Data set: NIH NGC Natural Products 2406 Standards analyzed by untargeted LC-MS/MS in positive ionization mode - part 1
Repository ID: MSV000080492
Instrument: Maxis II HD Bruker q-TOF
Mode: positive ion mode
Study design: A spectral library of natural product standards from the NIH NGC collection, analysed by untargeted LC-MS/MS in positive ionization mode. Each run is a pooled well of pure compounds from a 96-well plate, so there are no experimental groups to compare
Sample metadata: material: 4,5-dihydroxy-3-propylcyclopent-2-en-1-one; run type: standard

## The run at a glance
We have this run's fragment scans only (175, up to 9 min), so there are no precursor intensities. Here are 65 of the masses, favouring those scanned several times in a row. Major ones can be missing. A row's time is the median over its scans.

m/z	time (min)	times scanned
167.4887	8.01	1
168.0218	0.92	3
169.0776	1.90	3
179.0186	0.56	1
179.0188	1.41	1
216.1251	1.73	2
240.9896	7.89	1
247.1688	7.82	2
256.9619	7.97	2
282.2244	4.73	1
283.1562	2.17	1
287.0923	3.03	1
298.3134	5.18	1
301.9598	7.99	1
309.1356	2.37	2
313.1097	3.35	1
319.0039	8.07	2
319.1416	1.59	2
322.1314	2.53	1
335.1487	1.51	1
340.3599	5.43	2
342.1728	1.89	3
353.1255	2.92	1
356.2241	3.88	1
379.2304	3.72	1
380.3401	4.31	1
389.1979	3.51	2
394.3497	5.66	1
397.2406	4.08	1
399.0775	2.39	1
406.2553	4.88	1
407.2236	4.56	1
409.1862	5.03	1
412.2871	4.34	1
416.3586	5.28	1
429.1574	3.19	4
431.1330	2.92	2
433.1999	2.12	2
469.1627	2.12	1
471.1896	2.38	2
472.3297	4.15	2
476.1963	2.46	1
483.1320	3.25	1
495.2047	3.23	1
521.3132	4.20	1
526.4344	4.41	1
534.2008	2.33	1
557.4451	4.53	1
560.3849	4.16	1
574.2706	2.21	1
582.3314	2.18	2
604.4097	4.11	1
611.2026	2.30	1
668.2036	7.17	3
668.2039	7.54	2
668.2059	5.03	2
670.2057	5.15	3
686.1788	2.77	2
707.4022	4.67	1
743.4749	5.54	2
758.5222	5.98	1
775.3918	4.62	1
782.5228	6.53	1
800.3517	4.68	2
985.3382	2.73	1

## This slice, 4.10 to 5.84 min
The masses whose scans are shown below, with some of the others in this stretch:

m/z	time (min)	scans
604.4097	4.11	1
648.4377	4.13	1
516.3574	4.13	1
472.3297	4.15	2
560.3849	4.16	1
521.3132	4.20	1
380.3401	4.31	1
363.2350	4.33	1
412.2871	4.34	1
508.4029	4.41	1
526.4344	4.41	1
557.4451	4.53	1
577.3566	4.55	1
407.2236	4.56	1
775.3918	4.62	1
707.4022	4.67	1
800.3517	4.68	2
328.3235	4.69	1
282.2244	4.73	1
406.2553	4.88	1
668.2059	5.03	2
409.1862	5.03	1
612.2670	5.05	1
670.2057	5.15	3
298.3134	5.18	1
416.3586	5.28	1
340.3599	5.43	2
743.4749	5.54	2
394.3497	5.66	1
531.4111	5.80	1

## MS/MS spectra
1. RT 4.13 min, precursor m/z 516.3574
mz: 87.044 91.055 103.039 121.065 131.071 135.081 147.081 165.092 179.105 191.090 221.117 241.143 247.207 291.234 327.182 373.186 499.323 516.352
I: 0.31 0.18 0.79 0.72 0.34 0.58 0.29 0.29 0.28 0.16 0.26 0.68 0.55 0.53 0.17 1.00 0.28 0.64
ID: [M+NH4]+ of C27H46O8; a weak lead is CCCCCCCCCc1ccc(OCCOCCOCCOCCOCCOCC(=O)O)cc1 or something close to it. Confidence 0.52.
Ranked candidates for C27H46O8 [M+NH4]+: CCCCCCCCCc1ccc(OCCOCCOCCOCCOCCOCC(=O)O)cc1 (0.42); CCC(C)CCC(CC)c1ccc(OCCOCCOCCOCCOCCOCC(=O)O)cc1 (0.08); something else (0.50)

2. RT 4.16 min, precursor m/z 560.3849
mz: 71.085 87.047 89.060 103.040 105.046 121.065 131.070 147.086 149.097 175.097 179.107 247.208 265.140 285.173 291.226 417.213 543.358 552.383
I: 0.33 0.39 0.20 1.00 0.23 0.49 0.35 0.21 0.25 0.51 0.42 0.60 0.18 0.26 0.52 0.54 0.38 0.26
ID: Assigned ions: 417.213 C20H33O9+, 247.208 C17H27O+, 179.107 C11H15O2+, 175.097 C8H15O4+, 121.065 C8H9O+, 103.040 C4H7O3+. Composition C29H54NO9+; not identified further. Confidence 0.97.

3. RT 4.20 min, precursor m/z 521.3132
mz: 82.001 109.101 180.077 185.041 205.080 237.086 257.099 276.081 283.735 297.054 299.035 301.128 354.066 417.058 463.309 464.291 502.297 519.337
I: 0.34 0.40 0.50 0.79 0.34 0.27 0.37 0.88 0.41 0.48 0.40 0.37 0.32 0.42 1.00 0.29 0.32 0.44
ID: Elutes with scan 1, and the two masses fit one molecule, C27H46O8, as [M+NH4]+ there and [M+Na]+ here. [M+Na]+ of C27H46O8; a weak lead is CCCCCCCCCc1ccc(OCCOCCOCCOCCOCCOCC(=O)O)cc1 or something close to it. Another ion of the same compound would help confirm this. Confidence 0.51.

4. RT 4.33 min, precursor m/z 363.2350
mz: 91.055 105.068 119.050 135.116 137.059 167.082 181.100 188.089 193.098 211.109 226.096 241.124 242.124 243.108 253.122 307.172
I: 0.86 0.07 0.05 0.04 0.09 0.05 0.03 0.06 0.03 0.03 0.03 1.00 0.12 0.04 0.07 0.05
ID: Fragment formulas: 253.122 C17H17O2+, 241.124 C16H17O2+, 137.059 C8H9O2+, 91.055 C7H7+. Composition C25H31O2+; not identified further. Confidence 0.91. Likely class: Stilbenes.

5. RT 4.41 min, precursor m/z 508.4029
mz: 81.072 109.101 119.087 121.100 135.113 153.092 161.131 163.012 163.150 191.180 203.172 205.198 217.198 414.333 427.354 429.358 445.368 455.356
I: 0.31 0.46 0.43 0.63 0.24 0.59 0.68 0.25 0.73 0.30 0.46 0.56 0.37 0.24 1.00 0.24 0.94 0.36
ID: Fragment formulas: 445.368 C29H49O3+, 427.354 C29H47O2+. Tentative composition C30H54NO5+. Confidence 0.66.

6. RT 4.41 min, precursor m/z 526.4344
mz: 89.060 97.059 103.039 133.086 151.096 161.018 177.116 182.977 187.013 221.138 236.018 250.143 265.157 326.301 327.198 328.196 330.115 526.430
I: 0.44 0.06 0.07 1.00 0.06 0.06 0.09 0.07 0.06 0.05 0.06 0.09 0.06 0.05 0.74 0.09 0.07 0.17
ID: Assigned ions: 328.196 C13H30NO8+, 327.198 C14H31O8+, 103.039 C4H7O3+. Likely formula C27H56O8 ([M+NH4]+, ion C27H60NO8+). Confidence 0.93. Likely class: Organooxygen compounds.
Ranked candidates for C27H56O8 [M+NH4]+: CCCCCCCCCCCCCOCCOCCOCCOCCOCCOCCOCCO (0.19); CCCCCCCCCCCC(C)OCCOCCOCCOCCOCCOCCOCCO (in silico) (0.10); something else (0.71)

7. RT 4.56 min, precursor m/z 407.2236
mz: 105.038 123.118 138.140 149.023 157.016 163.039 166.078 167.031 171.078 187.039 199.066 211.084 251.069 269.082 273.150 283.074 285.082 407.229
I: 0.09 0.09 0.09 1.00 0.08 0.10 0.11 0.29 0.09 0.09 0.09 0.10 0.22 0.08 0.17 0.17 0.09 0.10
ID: [M+H]+ of C26H30O4; a weak lead is COc1ccc(C(=O)C=Cc2ccc(O)cc2)c(O)c1CC=C(C)CCC=C(C)C or something close to it. A better scan would help confirm this. Confidence 0.54.
Ranked candidates for C26H30O4 [M+H]+: COc1ccc(C(=O)C=Cc2ccc(O)cc2)c(O)c1CC=C(C)CCC=C(C)C (0.20); COc1ccc(C(=O)C=Cc2ccc(OCC=C(C)C)cc2)c(O)c1CC=C(C)C (0.10); something else (0.70)

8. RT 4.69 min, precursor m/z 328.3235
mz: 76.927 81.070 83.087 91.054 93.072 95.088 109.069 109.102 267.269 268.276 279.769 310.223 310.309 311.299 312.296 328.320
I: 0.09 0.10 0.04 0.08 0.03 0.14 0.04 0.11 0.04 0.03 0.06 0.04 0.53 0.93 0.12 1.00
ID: Fragment formulas: 310.309 C20H40NO+, 109.102 C8H13+, 91.054 C7H7+, 81.070 C6H9+. Composition C20H42NO2+; not identified further.

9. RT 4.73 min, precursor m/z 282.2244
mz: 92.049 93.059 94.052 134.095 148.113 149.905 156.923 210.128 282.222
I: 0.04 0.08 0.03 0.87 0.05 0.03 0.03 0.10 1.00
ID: Fragments: 210.128 C15H16N+, 148.113 C10H14N+, 134.095 C9H12N+. Tentatively N-phenyl-4-(2,4,4-trimethylpentan-2-yl)aniline, CC(C)(C)CC(C)(C)c1ccc(Nc2ccccc2)cc1 (C20H27N, [M+H]+). Confidence 0.55. Likely class: Benzene and substituted derivatives.
Ranked candidates for C20H27N [M+H]+: N-phenyl-4-(2,4,4-trimethylpentan-2-yl)aniline, CC(C)(C)CC(C)(C)c1ccc(Nc2ccccc2)cc1 (0.55); DBDPA, CC(C)(C)c1ccc(Nc2ccc(C(C)(C)C)cc2)cc1 (0.10); 4-(2-methylheptan-2-yl)-N-phenylaniline, CCCCCC(C)(C)c1ccc(Nc2ccccc2)cc1 (0.06); something else (0.29)

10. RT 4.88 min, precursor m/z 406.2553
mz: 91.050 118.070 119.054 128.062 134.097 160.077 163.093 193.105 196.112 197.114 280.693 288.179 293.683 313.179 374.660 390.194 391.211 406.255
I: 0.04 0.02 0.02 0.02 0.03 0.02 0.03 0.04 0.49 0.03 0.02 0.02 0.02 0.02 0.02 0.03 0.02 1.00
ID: Fragment formulas: 196.112 C14H14N+, 134.097 C9H12N+. Tentatively diAMS, CC(C)(c1ccccc1)c1ccc(Nc2ccc(C(C)(C)c3ccccc3)cc2)cc1 (C30H31N, [M+H]+). Confidence 0.62.
Ranked candidates for C30H31N [M+H]+: diAMS, CC(C)(c1ccccc1)c1ccc(Nc2ccc(C(C)(C)c3ccccc3)cc2)cc1 (0.62); 3-methyl-N,N-bis(4-methylphenyl)-4-(3-phenylpropyl)aniline, Cc1ccc(N(c2ccc(C)cc2)c2ccc(CCCc3ccccc3)c(C)c2)cc1 (0.04); something else (0.34)

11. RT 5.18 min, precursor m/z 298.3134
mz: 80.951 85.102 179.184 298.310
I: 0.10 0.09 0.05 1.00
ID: Tentative composition C19H40NO+.

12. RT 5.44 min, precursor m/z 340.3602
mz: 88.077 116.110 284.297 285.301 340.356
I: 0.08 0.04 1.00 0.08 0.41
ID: Likely formula C22H45NO ([M+H]+, ion C22H46NO+). A better scan would help confirm this. Confidence 0.92.
Ranked candidates for C22H45NO [M+H]+: N-butyloctadecanamide, CCCCCCCCCCCCCCCCCC(=O)NCCCC (0.11); something else (0.89)

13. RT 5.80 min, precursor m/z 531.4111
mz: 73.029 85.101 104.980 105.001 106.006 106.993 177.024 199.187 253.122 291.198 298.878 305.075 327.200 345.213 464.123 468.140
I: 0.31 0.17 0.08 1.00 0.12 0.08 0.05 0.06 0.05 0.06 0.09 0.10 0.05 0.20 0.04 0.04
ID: Fragments: 345.213 C18H33O4S+, 105.001 C3H5O2S+, 85.101 C6H13+, 73.029 C3H5O2+. Likely formula C30H58O5S ([M+H]+, ion C30H59O5S+). Confidence 0.95. Likely class: Carboxylic acids and derivatives.

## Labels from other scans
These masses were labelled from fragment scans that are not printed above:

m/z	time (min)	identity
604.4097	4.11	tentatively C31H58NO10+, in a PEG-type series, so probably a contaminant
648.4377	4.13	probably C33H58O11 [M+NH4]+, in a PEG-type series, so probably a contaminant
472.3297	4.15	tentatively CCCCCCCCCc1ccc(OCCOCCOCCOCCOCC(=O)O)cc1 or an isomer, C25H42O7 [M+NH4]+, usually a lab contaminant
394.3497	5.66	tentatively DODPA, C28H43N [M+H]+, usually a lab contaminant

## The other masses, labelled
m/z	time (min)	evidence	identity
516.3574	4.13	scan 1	tentatively CCCCCCCCCc1ccc(OCCOCCOCCOCCOCCOCC(=O)O)cc1 or an isomer, C27H46O8 [M+NH4]+, usually a lab contaminant
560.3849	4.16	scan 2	C29H54NO9+, in a PEG-type series, so probably a contaminant
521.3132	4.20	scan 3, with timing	probably [M+Na]+ of the molecule that gives 516.3574 (tentatively CCCCCCCCCc1ccc(OCCOCCOCCOCCOCCOCC(=O)O)cc1 or an isomer), usually a lab contaminant
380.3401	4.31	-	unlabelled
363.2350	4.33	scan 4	C25H31O2+
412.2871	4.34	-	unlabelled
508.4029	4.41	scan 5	tentatively C30H54NO5+
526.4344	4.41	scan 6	probably C27H56O8 [M+NH4]+
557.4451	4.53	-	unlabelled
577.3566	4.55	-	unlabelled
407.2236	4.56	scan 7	tentatively COc1ccc(C(=O)C=Cc2ccc(O)cc2)c(O)c1CC=C(C)CCC=C(C)C or an isomer, C26H30O4 [M+H]+
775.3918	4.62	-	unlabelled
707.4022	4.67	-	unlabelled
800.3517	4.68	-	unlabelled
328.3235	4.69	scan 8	probably C20H42NO2+
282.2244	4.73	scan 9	tentatively N-phenyl-4-(2,4,4-trimethylpentan-2-yl)aniline, C20H27N [M+H]+, usually a lab contaminant
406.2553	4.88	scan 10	tentatively diAMS, C30H31N [M+H]+, usually a lab contaminant
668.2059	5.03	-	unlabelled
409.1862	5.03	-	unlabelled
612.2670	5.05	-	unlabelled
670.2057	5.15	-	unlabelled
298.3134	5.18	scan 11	tentatively C19H40NO+
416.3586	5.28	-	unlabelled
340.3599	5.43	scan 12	probably C22H45NO [M+H]+
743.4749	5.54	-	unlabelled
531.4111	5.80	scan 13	probably C30H58O5S [M+H]+

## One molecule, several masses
- At 4.13 min, 2 masses probably come from one molecule, tentatively CCCCCCCCCc1ccc(OCCOCCOCCOCCOCCOCC(=O)O)cc1 or an isomer (C27H46O8), usually a lab contaminant: 516.3574 [M+NH4]+ and 521.3132 [M+Na]+.